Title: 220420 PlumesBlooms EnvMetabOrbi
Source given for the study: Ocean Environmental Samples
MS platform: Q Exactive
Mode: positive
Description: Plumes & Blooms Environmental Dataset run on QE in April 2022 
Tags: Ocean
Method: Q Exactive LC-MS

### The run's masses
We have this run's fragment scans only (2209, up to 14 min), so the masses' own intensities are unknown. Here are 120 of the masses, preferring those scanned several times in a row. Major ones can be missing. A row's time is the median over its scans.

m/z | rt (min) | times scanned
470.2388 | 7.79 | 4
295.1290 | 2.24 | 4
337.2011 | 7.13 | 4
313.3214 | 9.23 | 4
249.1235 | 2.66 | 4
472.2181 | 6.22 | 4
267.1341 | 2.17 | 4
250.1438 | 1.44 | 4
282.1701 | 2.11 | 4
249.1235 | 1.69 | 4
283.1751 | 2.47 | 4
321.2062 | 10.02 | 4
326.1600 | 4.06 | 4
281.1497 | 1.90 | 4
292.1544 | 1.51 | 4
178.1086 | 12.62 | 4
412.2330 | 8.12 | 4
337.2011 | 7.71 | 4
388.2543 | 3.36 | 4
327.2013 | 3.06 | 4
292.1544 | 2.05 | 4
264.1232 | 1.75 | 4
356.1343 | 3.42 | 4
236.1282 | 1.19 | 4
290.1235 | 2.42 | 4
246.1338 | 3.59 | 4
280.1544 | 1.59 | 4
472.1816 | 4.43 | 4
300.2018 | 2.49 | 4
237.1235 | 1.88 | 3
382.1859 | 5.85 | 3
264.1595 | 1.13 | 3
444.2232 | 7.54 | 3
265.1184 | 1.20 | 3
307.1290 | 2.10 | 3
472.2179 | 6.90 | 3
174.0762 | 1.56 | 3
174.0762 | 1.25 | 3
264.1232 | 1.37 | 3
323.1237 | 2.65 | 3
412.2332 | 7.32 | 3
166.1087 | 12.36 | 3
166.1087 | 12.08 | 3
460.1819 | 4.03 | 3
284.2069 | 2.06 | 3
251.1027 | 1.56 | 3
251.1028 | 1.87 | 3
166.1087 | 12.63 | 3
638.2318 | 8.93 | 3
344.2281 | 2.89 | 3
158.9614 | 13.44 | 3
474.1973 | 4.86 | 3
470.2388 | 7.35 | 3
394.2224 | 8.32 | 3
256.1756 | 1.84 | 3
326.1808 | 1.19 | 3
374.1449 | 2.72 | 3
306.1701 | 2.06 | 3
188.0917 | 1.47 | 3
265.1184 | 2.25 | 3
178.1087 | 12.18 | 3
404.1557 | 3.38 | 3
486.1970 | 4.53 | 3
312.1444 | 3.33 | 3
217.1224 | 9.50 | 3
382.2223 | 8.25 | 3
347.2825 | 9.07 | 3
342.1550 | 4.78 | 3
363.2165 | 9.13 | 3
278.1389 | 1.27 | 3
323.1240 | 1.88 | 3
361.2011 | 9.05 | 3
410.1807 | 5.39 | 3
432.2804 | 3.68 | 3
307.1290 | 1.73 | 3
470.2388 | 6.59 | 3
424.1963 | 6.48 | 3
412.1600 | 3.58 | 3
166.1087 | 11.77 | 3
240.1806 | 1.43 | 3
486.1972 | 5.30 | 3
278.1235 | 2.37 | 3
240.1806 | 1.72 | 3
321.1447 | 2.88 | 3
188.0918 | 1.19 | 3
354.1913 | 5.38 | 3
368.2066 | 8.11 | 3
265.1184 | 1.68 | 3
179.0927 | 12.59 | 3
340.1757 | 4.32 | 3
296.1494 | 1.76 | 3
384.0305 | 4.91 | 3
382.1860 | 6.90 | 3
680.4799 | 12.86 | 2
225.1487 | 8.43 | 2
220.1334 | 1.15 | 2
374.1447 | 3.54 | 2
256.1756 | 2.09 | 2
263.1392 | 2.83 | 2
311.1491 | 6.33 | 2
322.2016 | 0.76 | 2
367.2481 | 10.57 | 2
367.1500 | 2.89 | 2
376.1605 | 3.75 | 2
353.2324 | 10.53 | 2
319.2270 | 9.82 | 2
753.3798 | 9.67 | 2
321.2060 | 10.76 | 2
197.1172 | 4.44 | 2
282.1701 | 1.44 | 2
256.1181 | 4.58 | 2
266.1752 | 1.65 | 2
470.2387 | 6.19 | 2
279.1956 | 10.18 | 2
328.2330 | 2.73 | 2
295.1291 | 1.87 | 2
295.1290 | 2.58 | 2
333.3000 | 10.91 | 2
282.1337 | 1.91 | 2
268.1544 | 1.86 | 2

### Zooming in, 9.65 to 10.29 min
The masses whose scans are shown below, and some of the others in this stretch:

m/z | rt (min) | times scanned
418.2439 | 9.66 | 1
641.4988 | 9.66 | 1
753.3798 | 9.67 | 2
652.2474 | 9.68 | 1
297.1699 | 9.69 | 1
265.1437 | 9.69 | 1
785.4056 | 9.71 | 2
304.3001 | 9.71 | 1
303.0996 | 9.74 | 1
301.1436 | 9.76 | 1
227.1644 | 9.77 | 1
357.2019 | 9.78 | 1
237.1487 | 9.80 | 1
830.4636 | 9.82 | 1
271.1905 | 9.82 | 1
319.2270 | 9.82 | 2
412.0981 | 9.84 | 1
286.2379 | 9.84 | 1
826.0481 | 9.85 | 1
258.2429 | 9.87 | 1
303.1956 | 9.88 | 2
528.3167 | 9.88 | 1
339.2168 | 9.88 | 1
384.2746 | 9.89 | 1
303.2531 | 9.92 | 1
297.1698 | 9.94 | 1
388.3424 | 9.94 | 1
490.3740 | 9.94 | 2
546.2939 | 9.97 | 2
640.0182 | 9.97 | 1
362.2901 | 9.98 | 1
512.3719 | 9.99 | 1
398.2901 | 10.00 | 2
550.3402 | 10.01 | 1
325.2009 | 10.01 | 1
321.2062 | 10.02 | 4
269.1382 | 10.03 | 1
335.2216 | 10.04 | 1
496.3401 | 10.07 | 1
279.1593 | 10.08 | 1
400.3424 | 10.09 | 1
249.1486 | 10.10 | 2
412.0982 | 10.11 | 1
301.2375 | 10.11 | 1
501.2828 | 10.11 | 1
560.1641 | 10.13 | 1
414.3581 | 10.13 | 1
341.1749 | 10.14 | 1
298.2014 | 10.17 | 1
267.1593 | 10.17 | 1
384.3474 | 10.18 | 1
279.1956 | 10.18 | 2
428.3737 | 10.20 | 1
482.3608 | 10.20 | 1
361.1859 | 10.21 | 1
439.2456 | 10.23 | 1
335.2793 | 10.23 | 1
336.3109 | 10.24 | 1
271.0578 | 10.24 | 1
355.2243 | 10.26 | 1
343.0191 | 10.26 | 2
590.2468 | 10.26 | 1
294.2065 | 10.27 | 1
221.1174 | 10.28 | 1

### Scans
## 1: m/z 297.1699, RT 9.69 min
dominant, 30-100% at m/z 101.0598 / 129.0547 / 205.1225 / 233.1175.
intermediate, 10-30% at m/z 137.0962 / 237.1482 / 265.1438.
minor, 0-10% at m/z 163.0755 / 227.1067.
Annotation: Ion C16H25O5+, likely [M+H]+ of C16H24O5; structure open.
Peak formulas, by exact mass:
265.1438 C15H21O4+ (loss of CH4O)
237.1482 C14H21O3+ (loss of C2H4O2)
233.1175 C14H17O3+
227.1067 C15H15O2+
205.1225 C13H17O2+ (loss of C3H8O3)
163.0755 C10H11O2+
137.0962 C9H13O+
129.0547 C6H9O3+
101.0598 C5H9O2+

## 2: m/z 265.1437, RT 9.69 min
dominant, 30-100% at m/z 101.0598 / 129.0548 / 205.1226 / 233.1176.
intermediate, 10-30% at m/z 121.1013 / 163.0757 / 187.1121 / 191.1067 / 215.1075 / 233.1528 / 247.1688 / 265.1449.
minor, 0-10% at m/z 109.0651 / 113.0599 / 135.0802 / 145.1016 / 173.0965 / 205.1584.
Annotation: Composition C15H21O4+; not identified further.
Peak formulas, by exact mass:
265.1449 C15H21O4+ (precursor)
233.1176 C14H17O3+ (loss of CH4O)
215.1075 C14H15O2+
205.1226 C13H17O2+ (loss of C2H4O2)
191.1067 C12H15O2+ (loss of C3H6O2)
187.1121 C13H15O+ (loss of C2H6O3)
173.0965 C12H13O+ (loss of C3H8O3)
163.0757 C10H11O2+
145.1016 C11H13+
135.0802 C9H11O+
129.0548 C6H9O3+
121.1013 C9H13+
113.0599 C6H9O2+
109.0651 C7H9O+
101.0598 C5H9O2+

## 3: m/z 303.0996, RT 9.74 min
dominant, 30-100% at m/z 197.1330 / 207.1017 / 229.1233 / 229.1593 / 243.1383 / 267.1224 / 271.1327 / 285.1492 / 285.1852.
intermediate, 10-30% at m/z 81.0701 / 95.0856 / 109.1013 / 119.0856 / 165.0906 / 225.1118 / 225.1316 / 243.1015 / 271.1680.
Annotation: Ion C15H20KO4+, likely [M+K]+ of C15H20O4; structure open.
Peak formulas, by exact mass:
229.1233 C15H17O2+
225.1118 C12H17O4+ (loss of C3H3K)
207.1017 C12H15O3+ (loss of C3H5KO)
165.0906 C10H13O2+
119.0856 C9H11+
109.1013 C8H13+
95.0856 C7H11+
81.0701 C6H9+

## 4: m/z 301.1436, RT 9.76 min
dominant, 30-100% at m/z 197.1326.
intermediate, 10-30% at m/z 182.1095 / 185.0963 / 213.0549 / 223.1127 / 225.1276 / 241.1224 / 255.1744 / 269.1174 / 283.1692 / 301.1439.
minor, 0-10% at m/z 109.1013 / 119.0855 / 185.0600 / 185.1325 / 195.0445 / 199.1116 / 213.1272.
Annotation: Tentative composition C18H21O4+.
Peak formulas, by exact mass:
301.1439 C18H21O4+ (precursor)
269.1174 C17H17O3+ (loss of CH4O)
241.1224 C16H17O2+ (loss of C2H4O2)
225.1276 C16H17O+ (loss of C2H4O3)
223.1127 C16H15O+ (loss of C2H6O3)
213.1272 C15H17O+ (loss of C3H4O3)
213.0549 C13H9O3+ (loss of C5H12O)
199.1116 C14H15O+
197.1326 C15H17+
185.1325 C14H17+
185.0963 C13H13O+
185.0600 C12H9O2+
182.1095 C14H14+•
119.0855 C9H11+
109.1013 C8H13+

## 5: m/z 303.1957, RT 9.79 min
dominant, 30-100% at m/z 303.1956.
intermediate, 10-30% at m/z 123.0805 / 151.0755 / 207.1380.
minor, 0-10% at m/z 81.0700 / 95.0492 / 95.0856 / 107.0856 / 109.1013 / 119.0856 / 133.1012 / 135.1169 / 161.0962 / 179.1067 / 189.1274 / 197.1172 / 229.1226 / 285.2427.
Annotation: Composition C19H27O3+; not identified further.
Peak formulas, by exact mass:
303.1956 C19H27O3+ (precursor)
229.1226 C15H17O2+ (loss of C4H10O)
207.1380 C13H19O2+ (loss of C6H8O)
197.1172 C11H17O3+
189.1274 C13H17O+
179.1067 C11H15O2+
161.0962 C11H13O+
151.0755 C9H11O2+
135.1169 C10H15+
133.1012 C10H13+
123.0805 C8H11O+
119.0856 C9H11+
109.1013 C8H13+
107.0856 C8H11+
95.0856 C7H11+
95.0492 C6H7O+
81.0700 C6H9+

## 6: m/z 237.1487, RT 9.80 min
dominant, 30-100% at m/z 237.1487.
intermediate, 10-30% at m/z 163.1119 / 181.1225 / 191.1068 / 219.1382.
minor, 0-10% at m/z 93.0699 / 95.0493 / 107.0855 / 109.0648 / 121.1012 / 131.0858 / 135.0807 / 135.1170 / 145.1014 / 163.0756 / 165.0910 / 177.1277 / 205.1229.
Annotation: Composition C14H21O3+; not identified further.
Peak formulas, by exact mass:
237.1487 C14H21O3+ (precursor)
219.1382 C14H19O2+ (loss of H2O)
205.1229 C13H17O2+ (loss of CH4O)
191.1068 C12H15O2+ (loss of C2H6O)
181.1225 C11H17O2+ (loss of C3H4O)
177.1277 C12H17O+ (loss of C2H4O2)
165.0910 C10H13O2+ (loss of C4H8O)
163.1119 C11H15O+ (loss of C3H6O2)
163.0756 C10H11O2+ (loss of C4H10O)
145.1014 C11H13+ (loss of C3H8O3)
135.1170 C10H15+
135.0807 C9H11O+
131.0858 C10H11+
121.1012 C9H13+
109.0648 C7H9O+
107.0855 C8H11+
95.0493 C6H7O+
93.0699 C7H9+

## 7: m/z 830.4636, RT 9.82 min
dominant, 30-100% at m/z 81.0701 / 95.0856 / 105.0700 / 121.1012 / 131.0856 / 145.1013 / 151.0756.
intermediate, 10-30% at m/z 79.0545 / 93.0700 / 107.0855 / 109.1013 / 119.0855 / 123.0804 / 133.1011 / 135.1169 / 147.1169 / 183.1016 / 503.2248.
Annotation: By mass alone: 151.0756 C9H11O2+, 147.1169 C11H15+, 145.1013 C11H13+, 135.1169 C10H15+, 133.1011 C10H13+, 131.0856 C10H11+, 123.0804 C8H11O+, 121.1012 C9H13+, 119.0855 C9H11+, 109.1013 C8H13+, 107.0855 C8H11+, 105.0700 C8H9+, 95.0856 C7H11+, 93.0700 C7H9+, 81.0701 C6H9+, 79.0545 C6H7+.

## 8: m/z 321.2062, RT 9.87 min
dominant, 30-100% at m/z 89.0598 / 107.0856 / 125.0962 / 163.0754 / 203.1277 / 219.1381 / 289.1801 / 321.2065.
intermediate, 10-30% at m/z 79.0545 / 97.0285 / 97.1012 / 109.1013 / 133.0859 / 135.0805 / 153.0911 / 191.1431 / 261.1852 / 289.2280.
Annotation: Composition C19H29O4+; not identified further.
Peak formulas, by exact mass:
321.2065 C19H29O4+ (precursor)
289.1801 C18H25O3+ (loss of CH4O)
261.1852 C17H25O2+ (loss of C2H4O2)
219.1381 C14H19O2+
203.1277 C10H19O4+
191.1431 C13H19O+
163.0754 C10H11O2+
153.0911 C9H13O2+
135.0805 C9H11O+
125.0962 C8H13O+
109.1013 C8H13+
107.0856 C8H11+
97.1012 C7H13+
97.0285 C5H5O2+
79.0545 C6H7+

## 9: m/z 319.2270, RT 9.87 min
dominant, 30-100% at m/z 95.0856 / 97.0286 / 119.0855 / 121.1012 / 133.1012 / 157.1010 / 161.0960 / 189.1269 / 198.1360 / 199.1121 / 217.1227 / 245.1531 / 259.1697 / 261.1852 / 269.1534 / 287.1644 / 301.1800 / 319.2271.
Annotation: Composition C20H31O3+; not identified further.
Peak formulas, by exact mass:
319.2271 C20H31O3+ (precursor)
261.1852 C17H25O2+ (loss of C3H6O)
259.1697 C17H23O2+ (loss of C3H8O)
245.1531 C16H21O2+ (loss of C4H10O)
217.1227 C14H17O2+
189.1269 C13H17O+
161.0960 C11H13O+
157.1010 C12H13+
133.1012 C10H13+
121.1012 C9H13+
119.0855 C9H11+
97.0286 C5H5O2+
95.0856 C7H11+

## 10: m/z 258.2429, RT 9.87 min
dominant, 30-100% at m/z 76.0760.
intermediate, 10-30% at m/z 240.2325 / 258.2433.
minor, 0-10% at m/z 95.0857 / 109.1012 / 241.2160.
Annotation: C15H31NO2, seen as [M+H]+. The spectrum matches Lauric isopropanolamide, CCCCCCCCCCCC(=O)NCC(C)O (MSI level 2). Chain isomers are possible.
Peak formulas, by exact mass:
258.2433 C15H32NO2+ (precursor)
241.2160 C15H29O2+ (loss of NH3)
240.2325 C15H30NO+ (loss of H2O)
109.1012 C8H13+
95.0857 C7H11+
76.0760 C3H10NO+

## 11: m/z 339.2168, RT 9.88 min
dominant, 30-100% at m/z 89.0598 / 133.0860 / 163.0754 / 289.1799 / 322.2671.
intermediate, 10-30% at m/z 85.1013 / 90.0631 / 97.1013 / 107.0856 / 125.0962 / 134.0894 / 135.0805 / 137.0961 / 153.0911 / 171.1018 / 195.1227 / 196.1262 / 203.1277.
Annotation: Composition C19H31O5+; not identified further.
Peak formulas, by exact mass:
289.1799 C18H25O3+
203.1277 C10H19O4+
195.1227 C8H19O5+
171.1018 C9H15O3+
163.0754 C10H11O2+
153.0911 C9H13O2+
137.0961 C9H13O+
135.0805 C9H11O+
125.0962 C8H13O+
107.0856 C8H11+
97.1013 C7H13+
85.1013 C6H13+

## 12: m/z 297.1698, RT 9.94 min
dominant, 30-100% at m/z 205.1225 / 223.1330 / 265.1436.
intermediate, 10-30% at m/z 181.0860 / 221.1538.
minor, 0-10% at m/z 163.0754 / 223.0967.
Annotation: Composition C16H25O5+; not identified further.
Peak formulas, by exact mass:
265.1436 C15H21O4+ (loss of CH4O)
223.1330 C13H19O3+ (loss of C3H6O2)
223.0967 C12H15O4+ (loss of C4H10O)
221.1538 C14H21O2+ (loss of C2H4O3)
205.1225 C13H17O2+ (loss of C3H8O3)
181.0860 C10H13O3+
163.0754 C10H11O2+

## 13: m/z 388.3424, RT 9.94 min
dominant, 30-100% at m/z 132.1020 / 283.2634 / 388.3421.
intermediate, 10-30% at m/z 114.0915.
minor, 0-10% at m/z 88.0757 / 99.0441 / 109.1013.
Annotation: Ion C22H46NO4+, likely [M+H]+ of C22H45NO4; structure open.
Peak formulas, by exact mass:
388.3421 C22H46NO4+ (precursor)
283.2634 C18H35O2+
132.1020 C6H14NO2+
114.0915 C6H12NO+
109.1013 C8H13+
99.0441 C5H7O2+
88.0757 C4H10NO+
Chance of each structure for C22H45NO4 [M+H]+:
2-[bis(2-hydroxyethyl)amino]ethyl hexadecanoate, CCCCCCCCCCCCCCCC(=O)OCCN(CCO)CCO 0.43
not listed 0.57

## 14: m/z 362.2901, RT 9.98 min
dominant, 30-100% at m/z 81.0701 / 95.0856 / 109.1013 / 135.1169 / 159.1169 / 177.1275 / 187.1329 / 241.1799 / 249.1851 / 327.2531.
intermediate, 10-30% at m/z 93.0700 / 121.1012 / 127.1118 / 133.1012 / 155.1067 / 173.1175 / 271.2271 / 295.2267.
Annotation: A weak lead: FA 19:1;O3, C19H36O5, [M+NH4]+.
Peak formulas, by exact mass:
327.2531 C19H35O4+ (loss of H2O + NH3)
295.2267 C18H31O3+
271.2271 C16H31O3+ (loss of C3H9NO2)
249.1851 C16H25O2+
187.1329 C10H19O3+
177.1275 C12H17O+
173.1175 C9H17O3+
159.1169 C12H15+
155.1067 C9H15O2+
135.1169 C10H15+
133.1012 C10H13+
127.1118 C8H15O+
121.1012 C9H13+
109.1013 C8H13+
95.0856 C7H11+
93.0700 C7H9+
81.0701 C6H9+

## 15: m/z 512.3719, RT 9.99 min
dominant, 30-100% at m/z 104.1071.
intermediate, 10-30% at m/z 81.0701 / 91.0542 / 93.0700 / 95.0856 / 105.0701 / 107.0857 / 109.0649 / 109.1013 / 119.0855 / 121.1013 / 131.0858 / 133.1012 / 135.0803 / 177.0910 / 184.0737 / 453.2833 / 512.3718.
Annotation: Ion C25H55NO7P+, likely [M+H]+ of C25H54NO7P; structure open. This scan alone may not settle the call.
Peak formulas, by exact mass:
512.3718 C25H55NO7P+ (precursor)
184.0737 C5H15NO4P+
177.0910 C11H13O2+
135.0803 C9H11O+
133.1012 C10H13+
131.0858 C10H11+
121.1013 C9H13+
119.0855 C9H11+
109.1013 C8H13+
109.0649 C7H9O+
107.0857 C8H11+
105.0701 C8H9+
104.1071 C5H14NO+
95.0856 C7H11+
93.0700 C7H9+
91.0542 C7H7+
81.0701 C6H9+
Chance of each structure for C25H54NO7P [M+H]+:
1-O-(2-methoxyhexadecyl)-glycerol-3-phosphocholine, CCCCCCCCCCCCCCC(COCC(O)COP(=O)([O-])OCC[N+](C)(C)C)OC 0.19
not listed 0.81

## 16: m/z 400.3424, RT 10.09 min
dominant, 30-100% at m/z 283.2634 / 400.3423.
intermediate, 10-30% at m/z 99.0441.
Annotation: Tentative composition C23H46NO4+.
Peak formulas, by exact mass:
400.3423 C23H46NO4+ (precursor)
283.2634 C18H35O2+
99.0441 C5H7O2+

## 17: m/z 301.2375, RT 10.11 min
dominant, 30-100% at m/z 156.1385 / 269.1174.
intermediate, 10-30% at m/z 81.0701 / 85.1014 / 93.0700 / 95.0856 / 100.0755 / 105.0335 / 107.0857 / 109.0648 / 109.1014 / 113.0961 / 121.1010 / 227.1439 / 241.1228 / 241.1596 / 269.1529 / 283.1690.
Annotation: Tentative composition C17H33O4+. Another ion of the same compound would help confirm this. Some main peaks are unassigned, so the spectrum may be mixed.

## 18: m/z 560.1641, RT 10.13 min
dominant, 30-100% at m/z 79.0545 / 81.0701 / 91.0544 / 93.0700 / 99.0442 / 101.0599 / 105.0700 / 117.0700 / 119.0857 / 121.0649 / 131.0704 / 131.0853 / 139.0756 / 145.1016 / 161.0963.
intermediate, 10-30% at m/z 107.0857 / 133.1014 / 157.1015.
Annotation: By mass alone: 157.1015 C12H13+, 145.1016 C11H13+, 139.0756 C8H11O2+, 133.1014 C10H13+, 131.0853 C10H11+, 131.0704 C6H11O3+, 121.0649 C8H9O+, 119.0857 C9H11+, 117.0700 C9H9+, 107.0857 C8H11+, 105.0700 C8H9+, 101.0599 C5H9O2+, 99.0442 C5H7O2+, 93.0700 C7H9+, 91.0544 C7H7+, 81.0701 C6H9+, 79.0545 C6H7+. Possible markers: 91.0544 (benzyl or tropylium). Candidate ion formulas, none certain: C27H27N3NaO9+ 0.18.

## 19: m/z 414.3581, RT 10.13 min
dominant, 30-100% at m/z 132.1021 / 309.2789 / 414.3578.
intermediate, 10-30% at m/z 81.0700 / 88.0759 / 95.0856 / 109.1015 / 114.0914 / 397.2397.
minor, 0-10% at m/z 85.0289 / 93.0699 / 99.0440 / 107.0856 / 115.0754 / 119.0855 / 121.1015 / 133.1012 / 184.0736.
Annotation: Composition C24H48NO4+; not identified further.
Peak formulas, by exact mass:
414.3578 C24H48NO4+ (precursor)
309.2789 C20H37O2+
133.1012 C10H13+
132.1021 C6H14NO2+
121.1015 C9H13+
119.0855 C9H11+
115.0754 C6H11O2+
114.0914 C6H12NO+
109.1015 C8H13+
107.0856 C8H11+
99.0440 C5H7O2+
95.0856 C7H11+
93.0699 C7H9+
88.0759 C4H10NO+
85.0289 C4H5O2+
81.0700 C6H9+

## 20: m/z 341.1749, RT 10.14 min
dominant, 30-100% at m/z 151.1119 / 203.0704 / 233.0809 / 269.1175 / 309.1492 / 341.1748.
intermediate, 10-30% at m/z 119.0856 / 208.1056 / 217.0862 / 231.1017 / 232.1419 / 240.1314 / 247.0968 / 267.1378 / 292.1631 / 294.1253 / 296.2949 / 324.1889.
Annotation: Composition C21H25O4+; not identified further.
Peak formulas, by exact mass:
341.1748 C21H25O4+ (precursor)
309.1492 C20H21O3+ (loss of CH4O)
294.1253 C19H18O3+•
269.1175 C17H17O3+ (loss of C4H8O)
267.1378 C18H19O2+ (loss of C3H6O2)
247.0968 C14H15O4+ (loss of C7H10)
233.0809 C13H13O4+
231.1017 C14H15O3+
217.0862 C13H13O3+
203.0704 C12H11O3+
151.1119 C10H15O+
119.0856 C9H11+

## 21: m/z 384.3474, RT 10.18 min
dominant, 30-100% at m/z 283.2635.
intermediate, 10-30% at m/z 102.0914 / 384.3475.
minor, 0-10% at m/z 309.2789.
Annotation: Tentative composition C23H46NO3+.
Peak formulas, by exact mass:
384.3475 C23H46NO3+ (precursor)
309.2789 C20H37O2+ (loss of C3H9NO)
283.2635 C18H35O2+
102.0914 C5H12NO+
Chance of each structure for C23H45NO3 [M+H]+:
2-[2-hydroxyethyl(methyl)amino]ethyl (Z)-octadec-9-enoate, CCCCCCCCC=CCCCCCCCC(=O)OCCN(C)CCO 0.10
Serinolamide A, CCCCCCCCCCCCCC=CCCC(=O)N(C)C(CO)COC 0.03
not listed 0.87

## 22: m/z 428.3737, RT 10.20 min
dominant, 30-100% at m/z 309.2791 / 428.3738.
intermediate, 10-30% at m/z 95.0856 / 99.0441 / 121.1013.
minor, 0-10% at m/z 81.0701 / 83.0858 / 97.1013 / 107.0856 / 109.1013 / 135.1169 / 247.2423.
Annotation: Composition C25H50NO4+; not identified further.
Peak formulas, by exact mass:
428.3738 C25H50NO4+ (precursor)
309.2791 C20H37O2+
135.1169 C10H15+
121.1013 C9H13+
109.1013 C8H13+
107.0856 C8H11+
99.0441 C5H7O2+
97.1013 C7H13+
95.0856 C7H11+
83.0858 C6H11+
81.0701 C6H9+

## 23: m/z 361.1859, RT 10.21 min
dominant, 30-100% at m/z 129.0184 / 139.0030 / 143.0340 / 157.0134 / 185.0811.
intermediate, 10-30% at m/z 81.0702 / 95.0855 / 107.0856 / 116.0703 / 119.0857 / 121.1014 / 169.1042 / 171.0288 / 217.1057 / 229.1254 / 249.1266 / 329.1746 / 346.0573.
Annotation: Tentative composition C17H29O8+. The call may need more than this one scan.
Peak formulas, by exact mass:
185.0811 C9H13O4+
171.0288 C7H7O5+
157.0134 C6H5O5+
143.0340 C6H7O4+
129.0184 C5H5O4+
121.1014 C9H13+
119.0857 C9H11+
107.0856 C8H11+
95.0855 C7H11+
81.0702 C6H9+

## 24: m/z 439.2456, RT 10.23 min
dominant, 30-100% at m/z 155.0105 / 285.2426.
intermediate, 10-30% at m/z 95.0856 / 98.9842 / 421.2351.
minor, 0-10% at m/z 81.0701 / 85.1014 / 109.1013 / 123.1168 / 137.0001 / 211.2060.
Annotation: Composition C20H40O8P+; not identified further. Class: Glycerophospholipids.
Peak formulas, by exact mass:
421.2351 C20H38O7P+ (loss of H2O)
285.2426 C17H33O3+
211.2060 C14H27O+
155.0105 C3H8O5P+
137.0001 C3H6O4P+
123.1168 C9H15+
109.1013 C8H13+
98.9842 H4O4P+
95.0856 C7H11+
85.1014 C6H13+
81.0701 C6H9+

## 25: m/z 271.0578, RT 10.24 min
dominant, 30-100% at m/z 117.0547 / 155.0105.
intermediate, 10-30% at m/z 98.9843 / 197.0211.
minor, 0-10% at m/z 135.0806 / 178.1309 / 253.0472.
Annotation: Candidate ion formulas, none certain: C8H16O8P+ 0.81; C13H12NaO5+ 0.17. If right, neutral C8H15O8P, [M+H]+. Under C8H16O8P+: assigned product ions: 253.0472 C8H14O7P+, 197.0211 C5H10O6P+, 155.0105 C3H8O5P+, 117.0547 C5H9O3+, 98.9843 H4O4P+.

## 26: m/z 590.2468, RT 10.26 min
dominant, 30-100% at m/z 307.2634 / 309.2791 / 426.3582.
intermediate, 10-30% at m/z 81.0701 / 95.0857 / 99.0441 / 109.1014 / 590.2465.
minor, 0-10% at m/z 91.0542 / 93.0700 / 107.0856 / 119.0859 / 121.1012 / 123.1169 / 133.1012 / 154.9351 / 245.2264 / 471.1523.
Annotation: By mass alone: 133.1012 C10H13+, 123.1169 C9H15+, 121.1012 C9H13+, 119.0859 C9H11+, 109.1014 C8H13+, 107.0856 C8H11+, 99.0441 C5H7O2+, 95.0857 C7H11+, 93.0700 C7H9+, 91.0542 C7H7+, 81.0701 C6H9+.

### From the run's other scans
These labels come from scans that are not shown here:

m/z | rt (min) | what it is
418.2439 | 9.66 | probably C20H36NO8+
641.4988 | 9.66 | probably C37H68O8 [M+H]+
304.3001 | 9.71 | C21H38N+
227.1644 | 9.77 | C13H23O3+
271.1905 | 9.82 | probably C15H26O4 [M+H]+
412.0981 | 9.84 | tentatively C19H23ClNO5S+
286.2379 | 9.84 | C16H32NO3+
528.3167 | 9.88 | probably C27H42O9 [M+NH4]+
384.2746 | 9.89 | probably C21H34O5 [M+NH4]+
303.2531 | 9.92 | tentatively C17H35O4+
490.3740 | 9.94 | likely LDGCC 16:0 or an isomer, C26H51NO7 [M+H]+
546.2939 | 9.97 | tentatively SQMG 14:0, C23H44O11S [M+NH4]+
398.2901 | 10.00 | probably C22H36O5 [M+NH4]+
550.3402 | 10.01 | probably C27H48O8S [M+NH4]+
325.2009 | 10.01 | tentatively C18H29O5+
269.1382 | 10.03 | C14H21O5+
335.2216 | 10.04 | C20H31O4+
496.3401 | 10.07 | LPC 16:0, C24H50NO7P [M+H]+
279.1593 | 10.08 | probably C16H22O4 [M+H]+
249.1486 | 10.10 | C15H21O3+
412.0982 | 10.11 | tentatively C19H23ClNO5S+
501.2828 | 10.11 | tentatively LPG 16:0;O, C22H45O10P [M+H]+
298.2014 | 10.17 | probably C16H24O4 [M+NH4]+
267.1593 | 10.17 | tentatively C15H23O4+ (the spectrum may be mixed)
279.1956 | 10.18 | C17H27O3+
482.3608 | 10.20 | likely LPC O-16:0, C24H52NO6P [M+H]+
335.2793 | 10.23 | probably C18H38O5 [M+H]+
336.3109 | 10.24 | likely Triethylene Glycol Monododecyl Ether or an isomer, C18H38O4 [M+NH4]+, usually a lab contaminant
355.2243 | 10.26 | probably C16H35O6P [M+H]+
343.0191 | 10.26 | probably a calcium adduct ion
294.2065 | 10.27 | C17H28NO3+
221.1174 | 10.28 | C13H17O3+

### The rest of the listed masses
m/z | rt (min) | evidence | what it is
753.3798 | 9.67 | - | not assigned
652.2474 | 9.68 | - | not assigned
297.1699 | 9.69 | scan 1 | probably C16H24O5 [M+H]+
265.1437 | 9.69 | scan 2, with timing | probably [M+H]+ of the molecule that gives 303.0996 (C15H20O4)
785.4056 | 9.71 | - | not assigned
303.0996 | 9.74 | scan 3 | probably C15H20O4 [M+K]+
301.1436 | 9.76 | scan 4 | tentatively C18H21O4+
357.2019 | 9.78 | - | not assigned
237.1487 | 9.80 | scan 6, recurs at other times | C14H21O3+ (perhaps background, or a peak's tail)
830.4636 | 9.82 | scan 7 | not assigned
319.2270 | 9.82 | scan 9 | C20H31O3+
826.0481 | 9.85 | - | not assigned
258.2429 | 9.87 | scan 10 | putatively Lauric isopropanolamide or an isomer, C15H31NO2 [M+H]+
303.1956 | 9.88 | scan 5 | C19H27O3+
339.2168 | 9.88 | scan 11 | C19H31O5+
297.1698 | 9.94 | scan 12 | C16H25O5+
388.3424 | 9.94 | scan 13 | probably C22H45NO4 [M+H]+
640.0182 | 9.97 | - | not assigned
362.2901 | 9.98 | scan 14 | tentatively FA 19:1;O3, C19H36O5 [M+NH4]+
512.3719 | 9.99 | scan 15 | probably C25H54NO7P [M+H]+
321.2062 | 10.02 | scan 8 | C19H29O4+
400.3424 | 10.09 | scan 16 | tentatively C23H46NO4+
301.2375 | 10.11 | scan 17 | tentatively C17H33O4+ (the spectrum may be mixed)
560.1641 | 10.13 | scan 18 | not assigned
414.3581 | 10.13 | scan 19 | C24H48NO4+
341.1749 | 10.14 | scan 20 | C21H25O4+
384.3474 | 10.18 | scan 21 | tentatively C23H46NO3+
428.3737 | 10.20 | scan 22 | C25H50NO4+
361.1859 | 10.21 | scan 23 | tentatively C17H29O8+
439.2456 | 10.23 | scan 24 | C20H40O8P+
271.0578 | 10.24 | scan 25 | not assigned
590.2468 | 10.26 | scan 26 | not assigned

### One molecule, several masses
- At 9.74 min, 2 masses probably come from one molecule, C15H20O4: 303.0996 [M+K]+ and 265.1437 [M+H]+.